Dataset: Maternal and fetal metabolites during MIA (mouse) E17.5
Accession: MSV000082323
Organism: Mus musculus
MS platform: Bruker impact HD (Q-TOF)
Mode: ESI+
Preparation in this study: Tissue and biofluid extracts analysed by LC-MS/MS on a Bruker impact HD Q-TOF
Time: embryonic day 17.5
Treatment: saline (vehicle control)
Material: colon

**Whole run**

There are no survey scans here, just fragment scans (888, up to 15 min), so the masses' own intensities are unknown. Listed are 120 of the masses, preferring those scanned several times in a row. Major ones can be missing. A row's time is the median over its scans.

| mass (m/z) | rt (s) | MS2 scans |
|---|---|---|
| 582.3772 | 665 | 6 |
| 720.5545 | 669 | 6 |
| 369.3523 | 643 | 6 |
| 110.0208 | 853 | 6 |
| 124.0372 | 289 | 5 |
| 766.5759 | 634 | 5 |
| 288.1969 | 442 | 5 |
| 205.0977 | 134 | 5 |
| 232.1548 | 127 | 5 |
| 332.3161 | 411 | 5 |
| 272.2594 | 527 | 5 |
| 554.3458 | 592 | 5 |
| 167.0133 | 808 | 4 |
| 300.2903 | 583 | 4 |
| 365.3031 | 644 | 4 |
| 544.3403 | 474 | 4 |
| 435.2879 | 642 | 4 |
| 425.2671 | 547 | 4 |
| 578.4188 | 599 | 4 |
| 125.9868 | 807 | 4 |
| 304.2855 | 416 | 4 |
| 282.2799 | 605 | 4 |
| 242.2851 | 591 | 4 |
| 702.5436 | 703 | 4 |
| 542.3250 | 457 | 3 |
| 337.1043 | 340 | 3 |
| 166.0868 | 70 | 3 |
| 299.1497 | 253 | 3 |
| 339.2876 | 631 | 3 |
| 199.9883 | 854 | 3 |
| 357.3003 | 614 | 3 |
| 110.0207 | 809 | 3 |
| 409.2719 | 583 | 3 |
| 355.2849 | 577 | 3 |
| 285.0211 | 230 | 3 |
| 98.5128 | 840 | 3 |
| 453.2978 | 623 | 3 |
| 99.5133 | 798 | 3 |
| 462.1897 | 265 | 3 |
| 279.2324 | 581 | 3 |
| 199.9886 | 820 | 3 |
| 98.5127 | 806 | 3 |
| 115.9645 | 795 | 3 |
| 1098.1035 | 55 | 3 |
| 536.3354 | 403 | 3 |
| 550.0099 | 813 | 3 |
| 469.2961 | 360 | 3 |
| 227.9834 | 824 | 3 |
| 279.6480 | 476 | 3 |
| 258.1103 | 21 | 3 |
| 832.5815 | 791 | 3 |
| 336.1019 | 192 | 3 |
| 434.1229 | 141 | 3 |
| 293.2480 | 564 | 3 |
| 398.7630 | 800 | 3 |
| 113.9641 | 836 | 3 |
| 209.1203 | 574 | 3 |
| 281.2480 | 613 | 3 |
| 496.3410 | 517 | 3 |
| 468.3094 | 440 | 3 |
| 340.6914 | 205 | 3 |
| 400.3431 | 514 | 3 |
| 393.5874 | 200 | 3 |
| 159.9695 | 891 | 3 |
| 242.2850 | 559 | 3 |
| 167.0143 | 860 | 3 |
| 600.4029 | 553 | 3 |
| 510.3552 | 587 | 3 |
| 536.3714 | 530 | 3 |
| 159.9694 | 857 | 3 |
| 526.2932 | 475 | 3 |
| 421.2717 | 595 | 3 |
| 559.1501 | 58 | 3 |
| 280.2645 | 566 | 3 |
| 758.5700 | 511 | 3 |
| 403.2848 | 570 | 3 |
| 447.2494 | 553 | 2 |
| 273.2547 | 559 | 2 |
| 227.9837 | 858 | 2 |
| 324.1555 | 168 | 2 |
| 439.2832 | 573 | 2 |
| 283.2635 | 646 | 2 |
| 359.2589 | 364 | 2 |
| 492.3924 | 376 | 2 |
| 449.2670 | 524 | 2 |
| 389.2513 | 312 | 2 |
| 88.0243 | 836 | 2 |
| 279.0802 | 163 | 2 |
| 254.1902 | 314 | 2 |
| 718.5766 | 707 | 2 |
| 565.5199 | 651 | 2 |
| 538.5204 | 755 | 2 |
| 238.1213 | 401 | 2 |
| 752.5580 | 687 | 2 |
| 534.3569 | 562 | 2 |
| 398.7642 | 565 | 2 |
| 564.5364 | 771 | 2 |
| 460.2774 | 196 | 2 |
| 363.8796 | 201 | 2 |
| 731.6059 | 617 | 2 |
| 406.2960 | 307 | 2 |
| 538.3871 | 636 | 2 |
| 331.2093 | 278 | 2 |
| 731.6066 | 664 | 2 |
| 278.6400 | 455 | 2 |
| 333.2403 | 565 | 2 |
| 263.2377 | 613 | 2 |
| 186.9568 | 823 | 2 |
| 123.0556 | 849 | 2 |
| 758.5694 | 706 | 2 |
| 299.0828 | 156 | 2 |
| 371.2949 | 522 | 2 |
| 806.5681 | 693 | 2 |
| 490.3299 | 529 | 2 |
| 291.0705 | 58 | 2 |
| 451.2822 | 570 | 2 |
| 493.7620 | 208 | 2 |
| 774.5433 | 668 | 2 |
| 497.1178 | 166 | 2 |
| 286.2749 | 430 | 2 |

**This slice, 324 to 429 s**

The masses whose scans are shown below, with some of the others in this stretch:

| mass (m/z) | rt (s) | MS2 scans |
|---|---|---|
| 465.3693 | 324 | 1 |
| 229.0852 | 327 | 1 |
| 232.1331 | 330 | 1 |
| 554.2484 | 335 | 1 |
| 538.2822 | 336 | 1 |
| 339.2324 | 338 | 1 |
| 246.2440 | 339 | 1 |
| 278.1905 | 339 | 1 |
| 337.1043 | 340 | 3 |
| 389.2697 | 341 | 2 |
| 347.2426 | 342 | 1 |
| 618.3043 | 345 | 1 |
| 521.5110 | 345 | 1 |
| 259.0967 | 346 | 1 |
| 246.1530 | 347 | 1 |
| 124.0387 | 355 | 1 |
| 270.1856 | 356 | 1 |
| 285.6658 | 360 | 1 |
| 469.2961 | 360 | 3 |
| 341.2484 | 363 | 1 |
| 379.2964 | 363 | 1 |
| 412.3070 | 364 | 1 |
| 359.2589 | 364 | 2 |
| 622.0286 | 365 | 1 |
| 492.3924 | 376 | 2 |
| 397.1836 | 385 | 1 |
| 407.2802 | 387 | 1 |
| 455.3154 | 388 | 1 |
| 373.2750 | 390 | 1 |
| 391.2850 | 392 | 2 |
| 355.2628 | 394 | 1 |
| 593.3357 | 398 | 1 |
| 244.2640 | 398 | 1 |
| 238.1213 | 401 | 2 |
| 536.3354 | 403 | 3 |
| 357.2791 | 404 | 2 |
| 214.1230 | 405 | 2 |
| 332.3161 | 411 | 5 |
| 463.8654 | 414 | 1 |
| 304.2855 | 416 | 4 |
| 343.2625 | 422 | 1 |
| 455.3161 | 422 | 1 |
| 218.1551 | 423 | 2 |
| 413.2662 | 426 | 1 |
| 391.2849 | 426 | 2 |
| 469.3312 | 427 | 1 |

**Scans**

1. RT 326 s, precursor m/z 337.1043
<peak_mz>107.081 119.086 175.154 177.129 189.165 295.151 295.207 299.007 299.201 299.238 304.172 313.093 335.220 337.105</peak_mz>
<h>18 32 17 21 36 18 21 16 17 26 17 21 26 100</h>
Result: Best ion formula, uncertain: C18H18NaO5+. A better scan would help confirm this. Much of the strong signal is not assigned to this ion.

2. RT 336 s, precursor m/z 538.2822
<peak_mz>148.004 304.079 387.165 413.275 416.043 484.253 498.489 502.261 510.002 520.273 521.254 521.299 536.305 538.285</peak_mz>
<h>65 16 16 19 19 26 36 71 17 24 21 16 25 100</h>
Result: Likely formula C26H45NO7S ([M+Na]+, ion C26H45NNaO7S+).

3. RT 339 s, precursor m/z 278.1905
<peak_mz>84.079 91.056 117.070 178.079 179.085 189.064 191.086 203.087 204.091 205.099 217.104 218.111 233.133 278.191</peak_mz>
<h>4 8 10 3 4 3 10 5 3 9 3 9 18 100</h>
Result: Ion formula C20H24N+; adduct and structure open. A better scan would help confirm this.

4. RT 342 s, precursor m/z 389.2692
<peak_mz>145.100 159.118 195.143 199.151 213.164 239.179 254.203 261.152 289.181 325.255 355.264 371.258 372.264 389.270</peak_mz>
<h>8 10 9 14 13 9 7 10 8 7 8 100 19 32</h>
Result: Ion formula C24H37O4+; adduct and structure open.
Peak assignments:
389.270: precursor
371.258: C24H35O3+ (H2O lost)
289.181: C18H25O3+
213.164: C16H21+
159.118: C12H15+

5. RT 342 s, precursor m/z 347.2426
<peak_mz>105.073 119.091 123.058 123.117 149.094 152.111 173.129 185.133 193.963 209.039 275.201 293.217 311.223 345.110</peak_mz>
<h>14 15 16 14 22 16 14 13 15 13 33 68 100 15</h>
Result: Best ion formula, uncertain: C18H35O6+. Much of the strong signal is not assigned to this ion.

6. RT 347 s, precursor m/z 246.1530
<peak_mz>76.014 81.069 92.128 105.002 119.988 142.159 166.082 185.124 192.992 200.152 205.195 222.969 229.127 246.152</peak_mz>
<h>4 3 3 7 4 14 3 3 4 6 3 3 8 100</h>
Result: Best ion formula, uncertain: C12H24NO2S+.

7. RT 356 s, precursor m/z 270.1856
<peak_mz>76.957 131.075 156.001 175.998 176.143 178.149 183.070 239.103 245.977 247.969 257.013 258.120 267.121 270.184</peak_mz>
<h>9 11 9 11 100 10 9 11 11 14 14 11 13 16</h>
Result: Likely formula C18H23NO ([M+H]+, ion C18H24NO+).

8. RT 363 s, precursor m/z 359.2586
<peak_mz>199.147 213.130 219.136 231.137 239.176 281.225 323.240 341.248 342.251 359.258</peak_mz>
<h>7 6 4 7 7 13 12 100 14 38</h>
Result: Likely formula C23H34O3 ([M+H]+, ion C23H35O3+). A better scan would help confirm this.
Peak assignments:
359.258: precursor
341.248: C23H33O2+ (H2O lost)

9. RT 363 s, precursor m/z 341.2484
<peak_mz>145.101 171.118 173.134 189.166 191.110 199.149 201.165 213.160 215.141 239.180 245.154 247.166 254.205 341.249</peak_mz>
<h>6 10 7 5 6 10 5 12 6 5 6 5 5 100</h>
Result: Best ion formula, uncertain: C23H33O2+.

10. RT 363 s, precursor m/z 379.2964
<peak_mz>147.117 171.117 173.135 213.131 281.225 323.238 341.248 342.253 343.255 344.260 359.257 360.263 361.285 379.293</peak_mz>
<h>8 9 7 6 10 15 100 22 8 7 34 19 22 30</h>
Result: Best ion formula, uncertain: C22H39N2O3+. A better scan would help confirm this. Much of the strong signal is not assigned to this ion.

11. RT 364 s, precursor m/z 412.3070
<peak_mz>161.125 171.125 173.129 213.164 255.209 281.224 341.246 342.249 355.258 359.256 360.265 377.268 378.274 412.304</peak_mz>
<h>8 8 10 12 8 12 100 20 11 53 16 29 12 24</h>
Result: Best ion formula, uncertain: C23H42NO5+. A better scan would help confirm this.

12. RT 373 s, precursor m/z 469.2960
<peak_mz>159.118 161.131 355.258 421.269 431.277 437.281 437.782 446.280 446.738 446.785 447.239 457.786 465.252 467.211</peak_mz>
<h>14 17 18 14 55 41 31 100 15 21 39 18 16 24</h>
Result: Not annotated.

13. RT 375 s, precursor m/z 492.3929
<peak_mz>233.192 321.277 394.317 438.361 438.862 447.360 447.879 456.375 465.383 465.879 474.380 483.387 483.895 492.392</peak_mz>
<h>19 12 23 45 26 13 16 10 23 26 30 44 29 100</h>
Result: Neutral losses: HCN to 465.383, 3 H2O to 438.361.

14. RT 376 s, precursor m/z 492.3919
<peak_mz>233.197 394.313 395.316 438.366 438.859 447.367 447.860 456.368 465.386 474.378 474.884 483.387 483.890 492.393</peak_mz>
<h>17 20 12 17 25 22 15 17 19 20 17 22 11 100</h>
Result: Unassigned.

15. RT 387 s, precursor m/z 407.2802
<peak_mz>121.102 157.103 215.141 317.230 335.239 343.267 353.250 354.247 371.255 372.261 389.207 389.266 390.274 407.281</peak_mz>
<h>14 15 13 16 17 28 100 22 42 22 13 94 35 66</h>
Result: Ion formula C24H39O5+; adduct and structure open.

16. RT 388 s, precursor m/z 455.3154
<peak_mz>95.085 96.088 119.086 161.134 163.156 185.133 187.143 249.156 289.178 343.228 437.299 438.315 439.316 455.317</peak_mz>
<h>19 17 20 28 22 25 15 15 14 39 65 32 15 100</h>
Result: Best ion formula, uncertain: C29H43O4+. A better scan would help confirm this.

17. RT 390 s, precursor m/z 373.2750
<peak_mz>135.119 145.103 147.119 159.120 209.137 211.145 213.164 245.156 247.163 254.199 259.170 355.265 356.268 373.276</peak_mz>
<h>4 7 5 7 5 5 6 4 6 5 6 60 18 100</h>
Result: Ion formula C24H37O3+; adduct and structure open. Likely class: Steroids and steroid derivatives.
Peak assignments:
373.276: precursor
355.265: C24H35O2+ (H2O lost)
259.170: C17H23O2+
213.164: C16H21+

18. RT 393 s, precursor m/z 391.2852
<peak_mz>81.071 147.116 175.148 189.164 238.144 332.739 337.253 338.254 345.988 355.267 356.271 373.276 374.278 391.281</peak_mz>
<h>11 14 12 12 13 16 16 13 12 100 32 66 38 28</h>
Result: Likely formula C24H38O4 ([M+H]+, ion C24H39O4+).

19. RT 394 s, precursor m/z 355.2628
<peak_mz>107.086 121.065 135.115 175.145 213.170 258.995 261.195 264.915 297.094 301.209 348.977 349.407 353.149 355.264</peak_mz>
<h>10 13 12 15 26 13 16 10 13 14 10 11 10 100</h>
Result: Ion formula C24H35O2+; adduct and structure open. A better scan would help confirm this.

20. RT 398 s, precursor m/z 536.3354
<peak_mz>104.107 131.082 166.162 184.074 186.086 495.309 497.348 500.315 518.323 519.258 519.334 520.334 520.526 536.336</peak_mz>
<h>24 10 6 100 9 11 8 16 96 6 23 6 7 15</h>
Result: Probably PC 18:1, C26H50NO8P, as [M+H]+. A better scan would help confirm this.
Peak assignments:
536.336: precursor
500.315: C26H47NO6P+ (2 H2O lost)
495.309: C24H48O8P+ (C2H3N lost)
184.074: C5H15NO4P+
104.107: C5H14NO+

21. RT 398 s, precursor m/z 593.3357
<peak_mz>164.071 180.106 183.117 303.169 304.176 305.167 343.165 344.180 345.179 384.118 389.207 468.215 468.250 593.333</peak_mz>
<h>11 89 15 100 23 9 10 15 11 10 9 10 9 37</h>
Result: Likely formula C33H44N4O6 ([M+H]+, ion C33H45N4O6+). Likely class: Tetrapyrroles and derivatives.
Peak assignments:
593.333: precursor
468.250: C26H34N3O5+
468.215: C25H30N3O6+
345.179: C14H25N4O6+
344.180: C24H24O2+•
343.165: C19H23N2O4+
305.167: C20H21N2O+
183.117: C14H15+
164.071: C9H10NO2+
Chance of each structure for C33H44N4O6 [M+H]+:
Urobilinogen, CCC1=C(C)C(Cc2[nH]c(Cc3[nH]c(CC4NC(=O)C(C)=C4CC)c(C)c3CCC(=O)O)c(CCC(=O)O)c2C)NC1=O 0.47
not listed 0.53

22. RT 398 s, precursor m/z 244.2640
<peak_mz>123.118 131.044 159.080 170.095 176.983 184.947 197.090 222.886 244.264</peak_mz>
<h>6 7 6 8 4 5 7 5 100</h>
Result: Best ion formula, uncertain: C15H34NO+.

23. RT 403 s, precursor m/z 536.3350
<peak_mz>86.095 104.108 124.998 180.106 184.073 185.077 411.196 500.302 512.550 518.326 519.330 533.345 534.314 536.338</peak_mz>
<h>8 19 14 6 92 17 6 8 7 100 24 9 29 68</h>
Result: Likely formula C26H50NO8P ([M+H]+, ion C26H51NO8P+). Likely class: Glycerophospholipids. A better scan would help confirm this.
Peak assignments:
536.338: precursor
518.326: C26H49NO7P+ (H2O lost)
104.108: C5H14NO+

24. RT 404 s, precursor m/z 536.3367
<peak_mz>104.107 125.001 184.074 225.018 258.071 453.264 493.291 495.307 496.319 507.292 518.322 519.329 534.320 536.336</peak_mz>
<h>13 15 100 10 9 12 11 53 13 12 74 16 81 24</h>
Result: Ion formula C26H51NO8P+; adduct and structure open. A better scan would help confirm this.

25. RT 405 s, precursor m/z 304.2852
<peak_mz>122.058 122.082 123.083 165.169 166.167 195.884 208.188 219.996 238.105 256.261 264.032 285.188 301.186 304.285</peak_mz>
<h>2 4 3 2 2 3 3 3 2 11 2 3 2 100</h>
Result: Best ion formula, uncertain: C17H38NO3+. A better scan would help confirm this.

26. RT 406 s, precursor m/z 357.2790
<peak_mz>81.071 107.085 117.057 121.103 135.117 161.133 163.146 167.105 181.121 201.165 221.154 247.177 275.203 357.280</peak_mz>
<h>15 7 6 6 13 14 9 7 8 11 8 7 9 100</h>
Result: Ion formula C24H37O2+; adduct and structure open.

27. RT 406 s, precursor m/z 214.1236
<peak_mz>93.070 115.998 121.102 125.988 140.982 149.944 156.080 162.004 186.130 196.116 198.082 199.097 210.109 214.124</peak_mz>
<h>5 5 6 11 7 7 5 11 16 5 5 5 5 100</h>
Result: Neutral losses: CO to 186.130. By mass alone: 121.102 C9H13+, 93.070 C7H9+.

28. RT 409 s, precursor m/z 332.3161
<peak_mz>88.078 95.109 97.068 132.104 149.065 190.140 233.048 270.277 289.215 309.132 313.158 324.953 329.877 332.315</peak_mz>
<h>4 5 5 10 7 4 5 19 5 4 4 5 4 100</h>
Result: Best ion formula, uncertain: C19H42NO3+. A better scan would help confirm this.

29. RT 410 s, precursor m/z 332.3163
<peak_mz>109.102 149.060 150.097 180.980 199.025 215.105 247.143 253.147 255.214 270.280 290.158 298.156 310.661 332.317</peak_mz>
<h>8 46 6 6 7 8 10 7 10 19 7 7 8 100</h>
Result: Best ion formula, uncertain: C19H42NO3+.

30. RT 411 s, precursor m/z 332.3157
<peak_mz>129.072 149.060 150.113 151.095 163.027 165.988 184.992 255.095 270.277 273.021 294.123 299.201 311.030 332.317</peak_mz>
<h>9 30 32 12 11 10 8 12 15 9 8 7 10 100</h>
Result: Best ion formula, uncertain: C19H42NO3+. A better scan would help confirm this.

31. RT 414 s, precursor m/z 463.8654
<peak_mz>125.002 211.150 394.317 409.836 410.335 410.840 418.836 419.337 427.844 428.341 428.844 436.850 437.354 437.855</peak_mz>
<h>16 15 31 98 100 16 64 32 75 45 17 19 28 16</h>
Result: Neutral losses: 3 H2O to 409.836.

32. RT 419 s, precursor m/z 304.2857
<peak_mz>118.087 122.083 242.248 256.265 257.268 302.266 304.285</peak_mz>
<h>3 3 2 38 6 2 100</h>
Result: Best ion formula, uncertain: C17H38NO3+. A better scan would help confirm this.
Peak assignments:
304.285: precursor
256.265: C16H34NO+ (CH4O2 lost)
242.248: C15H32NO+ (C2H6O2 lost)
118.087: C5H12NO2+

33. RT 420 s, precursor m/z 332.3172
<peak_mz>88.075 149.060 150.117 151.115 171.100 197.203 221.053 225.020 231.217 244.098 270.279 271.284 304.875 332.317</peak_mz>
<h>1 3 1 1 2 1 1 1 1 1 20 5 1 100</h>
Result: Best ion formula, uncertain: C19H42NO3+. A better scan would help confirm this.
Peak assignments:
332.317: precursor
270.279: C17H36NO+ (C2H6O2 lost)
88.075: C4H10NO+

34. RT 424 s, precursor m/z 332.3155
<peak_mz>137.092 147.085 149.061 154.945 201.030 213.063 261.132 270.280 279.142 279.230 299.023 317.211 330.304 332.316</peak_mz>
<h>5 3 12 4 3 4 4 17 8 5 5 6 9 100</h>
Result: Best ion formula, uncertain: C19H42NO3+. A better scan would help confirm this.

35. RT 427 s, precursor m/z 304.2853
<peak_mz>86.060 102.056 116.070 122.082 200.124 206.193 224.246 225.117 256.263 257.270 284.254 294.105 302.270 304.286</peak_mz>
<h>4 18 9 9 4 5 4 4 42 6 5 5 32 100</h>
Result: Best ion formula, uncertain: C17H38NO3+.

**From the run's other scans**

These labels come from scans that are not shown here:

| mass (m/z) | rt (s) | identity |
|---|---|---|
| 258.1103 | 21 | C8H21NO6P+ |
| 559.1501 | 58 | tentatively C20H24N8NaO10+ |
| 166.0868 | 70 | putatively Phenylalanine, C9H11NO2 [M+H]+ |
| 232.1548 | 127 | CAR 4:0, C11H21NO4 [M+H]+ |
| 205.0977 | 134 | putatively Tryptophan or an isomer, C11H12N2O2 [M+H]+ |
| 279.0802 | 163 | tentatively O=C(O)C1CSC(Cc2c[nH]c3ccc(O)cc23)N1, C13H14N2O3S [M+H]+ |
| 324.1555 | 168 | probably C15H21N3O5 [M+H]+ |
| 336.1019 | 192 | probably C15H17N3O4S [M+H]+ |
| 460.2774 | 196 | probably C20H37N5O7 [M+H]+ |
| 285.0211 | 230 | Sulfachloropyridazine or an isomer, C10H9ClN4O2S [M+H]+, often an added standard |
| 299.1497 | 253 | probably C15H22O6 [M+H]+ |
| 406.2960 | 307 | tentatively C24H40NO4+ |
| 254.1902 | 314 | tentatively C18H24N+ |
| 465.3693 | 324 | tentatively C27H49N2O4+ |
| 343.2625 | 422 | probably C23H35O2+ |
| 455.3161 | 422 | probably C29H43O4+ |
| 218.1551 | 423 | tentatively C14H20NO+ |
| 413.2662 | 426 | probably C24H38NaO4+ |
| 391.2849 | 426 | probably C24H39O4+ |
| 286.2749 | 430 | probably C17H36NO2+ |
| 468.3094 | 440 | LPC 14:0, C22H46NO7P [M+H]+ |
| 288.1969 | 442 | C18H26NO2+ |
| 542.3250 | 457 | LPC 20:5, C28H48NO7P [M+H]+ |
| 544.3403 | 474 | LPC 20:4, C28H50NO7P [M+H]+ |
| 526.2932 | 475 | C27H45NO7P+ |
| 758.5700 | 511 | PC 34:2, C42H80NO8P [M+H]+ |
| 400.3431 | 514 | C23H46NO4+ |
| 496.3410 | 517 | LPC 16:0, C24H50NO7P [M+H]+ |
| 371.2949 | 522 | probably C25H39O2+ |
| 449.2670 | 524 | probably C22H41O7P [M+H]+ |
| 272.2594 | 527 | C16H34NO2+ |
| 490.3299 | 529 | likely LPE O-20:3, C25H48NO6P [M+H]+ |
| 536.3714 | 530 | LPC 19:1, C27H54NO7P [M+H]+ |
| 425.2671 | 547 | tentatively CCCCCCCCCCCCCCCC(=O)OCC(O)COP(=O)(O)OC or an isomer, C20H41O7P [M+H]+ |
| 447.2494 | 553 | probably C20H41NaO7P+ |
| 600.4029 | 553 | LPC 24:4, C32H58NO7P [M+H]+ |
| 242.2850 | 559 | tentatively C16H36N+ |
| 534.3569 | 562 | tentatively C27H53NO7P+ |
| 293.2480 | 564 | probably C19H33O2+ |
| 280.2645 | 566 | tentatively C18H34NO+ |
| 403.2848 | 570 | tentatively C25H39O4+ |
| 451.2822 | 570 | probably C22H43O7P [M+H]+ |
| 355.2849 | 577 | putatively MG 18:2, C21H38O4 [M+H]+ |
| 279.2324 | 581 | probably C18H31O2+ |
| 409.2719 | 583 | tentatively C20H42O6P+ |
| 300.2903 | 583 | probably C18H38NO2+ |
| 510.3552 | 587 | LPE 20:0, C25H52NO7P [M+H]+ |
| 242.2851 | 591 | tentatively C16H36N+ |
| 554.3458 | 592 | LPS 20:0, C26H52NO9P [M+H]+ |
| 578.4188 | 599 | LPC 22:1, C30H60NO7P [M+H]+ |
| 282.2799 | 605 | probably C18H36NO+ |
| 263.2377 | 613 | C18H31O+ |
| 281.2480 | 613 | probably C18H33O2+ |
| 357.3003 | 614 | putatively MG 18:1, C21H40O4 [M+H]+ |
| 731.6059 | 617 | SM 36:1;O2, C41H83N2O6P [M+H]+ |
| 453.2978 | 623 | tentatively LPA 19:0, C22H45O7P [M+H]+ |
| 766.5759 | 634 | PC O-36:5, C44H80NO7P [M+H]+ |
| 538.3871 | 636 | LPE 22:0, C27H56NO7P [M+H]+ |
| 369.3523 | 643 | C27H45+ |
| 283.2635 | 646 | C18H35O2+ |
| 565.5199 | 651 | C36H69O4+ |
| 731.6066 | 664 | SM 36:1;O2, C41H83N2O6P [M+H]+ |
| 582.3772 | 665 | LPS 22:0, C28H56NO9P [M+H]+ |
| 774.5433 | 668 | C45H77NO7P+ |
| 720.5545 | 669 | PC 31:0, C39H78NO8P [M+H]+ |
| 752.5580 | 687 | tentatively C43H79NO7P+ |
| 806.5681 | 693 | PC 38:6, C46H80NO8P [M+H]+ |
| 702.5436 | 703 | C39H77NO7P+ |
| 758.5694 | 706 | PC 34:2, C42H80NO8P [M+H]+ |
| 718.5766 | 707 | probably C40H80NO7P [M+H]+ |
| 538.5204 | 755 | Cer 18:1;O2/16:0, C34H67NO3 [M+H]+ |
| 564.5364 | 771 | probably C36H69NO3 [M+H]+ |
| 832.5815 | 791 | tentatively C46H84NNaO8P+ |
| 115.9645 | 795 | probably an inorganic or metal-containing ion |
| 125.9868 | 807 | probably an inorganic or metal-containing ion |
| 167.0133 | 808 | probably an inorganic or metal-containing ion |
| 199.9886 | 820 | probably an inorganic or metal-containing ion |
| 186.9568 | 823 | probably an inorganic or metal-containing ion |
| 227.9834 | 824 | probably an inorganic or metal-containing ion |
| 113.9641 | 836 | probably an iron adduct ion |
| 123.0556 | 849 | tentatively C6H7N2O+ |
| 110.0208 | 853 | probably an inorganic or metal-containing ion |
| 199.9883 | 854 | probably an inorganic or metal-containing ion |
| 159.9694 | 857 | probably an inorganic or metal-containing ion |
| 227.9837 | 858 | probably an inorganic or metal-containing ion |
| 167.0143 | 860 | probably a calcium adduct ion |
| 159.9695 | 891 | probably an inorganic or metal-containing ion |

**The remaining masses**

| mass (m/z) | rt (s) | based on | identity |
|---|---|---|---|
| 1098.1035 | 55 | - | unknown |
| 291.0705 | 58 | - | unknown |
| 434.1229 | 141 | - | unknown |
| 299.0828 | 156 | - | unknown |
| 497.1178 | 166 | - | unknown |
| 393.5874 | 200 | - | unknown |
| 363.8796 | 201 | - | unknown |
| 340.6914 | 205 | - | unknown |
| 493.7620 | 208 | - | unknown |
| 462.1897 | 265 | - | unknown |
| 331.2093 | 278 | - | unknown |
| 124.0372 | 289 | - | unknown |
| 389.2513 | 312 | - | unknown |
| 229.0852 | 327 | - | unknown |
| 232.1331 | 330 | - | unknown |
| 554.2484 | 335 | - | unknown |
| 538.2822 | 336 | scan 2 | probably C26H45NO7S [M+Na]+ |
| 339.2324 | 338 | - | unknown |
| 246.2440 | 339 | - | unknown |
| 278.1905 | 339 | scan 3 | probably C20H24N+ |
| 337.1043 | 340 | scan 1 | tentatively C18H18NaO5+ (the spectrum may be mixed) |
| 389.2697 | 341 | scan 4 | C24H37O4+ |
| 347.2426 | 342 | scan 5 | tentatively C18H35O6+ (the spectrum may be mixed) |
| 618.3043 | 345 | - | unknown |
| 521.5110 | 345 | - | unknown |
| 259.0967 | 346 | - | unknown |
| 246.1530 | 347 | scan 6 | tentatively C12H24NO2S+ |
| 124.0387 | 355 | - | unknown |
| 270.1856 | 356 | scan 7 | probably C18H23NO [M+H]+ |
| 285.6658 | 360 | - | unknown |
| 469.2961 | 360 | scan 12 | unknown |
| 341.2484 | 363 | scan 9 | tentatively C23H33O2+ |
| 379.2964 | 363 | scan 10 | tentatively C22H39N2O3+ (the spectrum may be mixed) |
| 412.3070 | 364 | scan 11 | tentatively C23H42NO5+ |
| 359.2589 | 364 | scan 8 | probably C23H34O3 [M+H]+ |
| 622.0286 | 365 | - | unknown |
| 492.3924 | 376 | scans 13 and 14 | unknown |
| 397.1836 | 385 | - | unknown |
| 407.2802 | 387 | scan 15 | probably C24H39O5+ |
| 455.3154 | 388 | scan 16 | tentatively C29H43O4+ |
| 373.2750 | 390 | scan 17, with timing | probably [M+H-H2O]+ of the molecule that gives 391.2850 (C24H38O4) |
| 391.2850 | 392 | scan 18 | probably C24H38O4 [M+H]+ |
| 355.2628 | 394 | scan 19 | probably C24H35O2+ |
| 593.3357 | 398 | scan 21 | probably C33H44N4O6 [M+H]+ |
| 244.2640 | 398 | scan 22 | tentatively C15H34NO+ |
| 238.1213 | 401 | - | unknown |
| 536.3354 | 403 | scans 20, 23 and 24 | likely PC 18:1, C26H50NO8P [M+H]+ |
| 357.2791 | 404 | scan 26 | probably C24H37O2+ |
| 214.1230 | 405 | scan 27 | unknown |
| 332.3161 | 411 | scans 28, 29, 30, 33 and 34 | tentatively C19H42NO3+ |
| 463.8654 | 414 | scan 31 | unknown |
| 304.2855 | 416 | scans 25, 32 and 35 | tentatively C17H38NO3+ |
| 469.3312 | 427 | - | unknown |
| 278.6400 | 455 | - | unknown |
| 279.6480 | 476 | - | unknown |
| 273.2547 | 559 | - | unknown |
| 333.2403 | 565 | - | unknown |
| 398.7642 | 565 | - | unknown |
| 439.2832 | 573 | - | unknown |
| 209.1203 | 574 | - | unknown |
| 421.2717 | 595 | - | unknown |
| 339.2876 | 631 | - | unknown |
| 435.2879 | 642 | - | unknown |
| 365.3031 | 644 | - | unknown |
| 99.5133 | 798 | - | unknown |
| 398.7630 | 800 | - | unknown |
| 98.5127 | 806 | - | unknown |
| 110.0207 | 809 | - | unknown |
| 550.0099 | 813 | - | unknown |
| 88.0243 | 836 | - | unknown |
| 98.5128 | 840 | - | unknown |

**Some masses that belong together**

- At 392 s, 2 masses probably come from one molecule, C24H38O4: 391.2850 [M+H]+ and 373.2750 [M+H-H2O]+.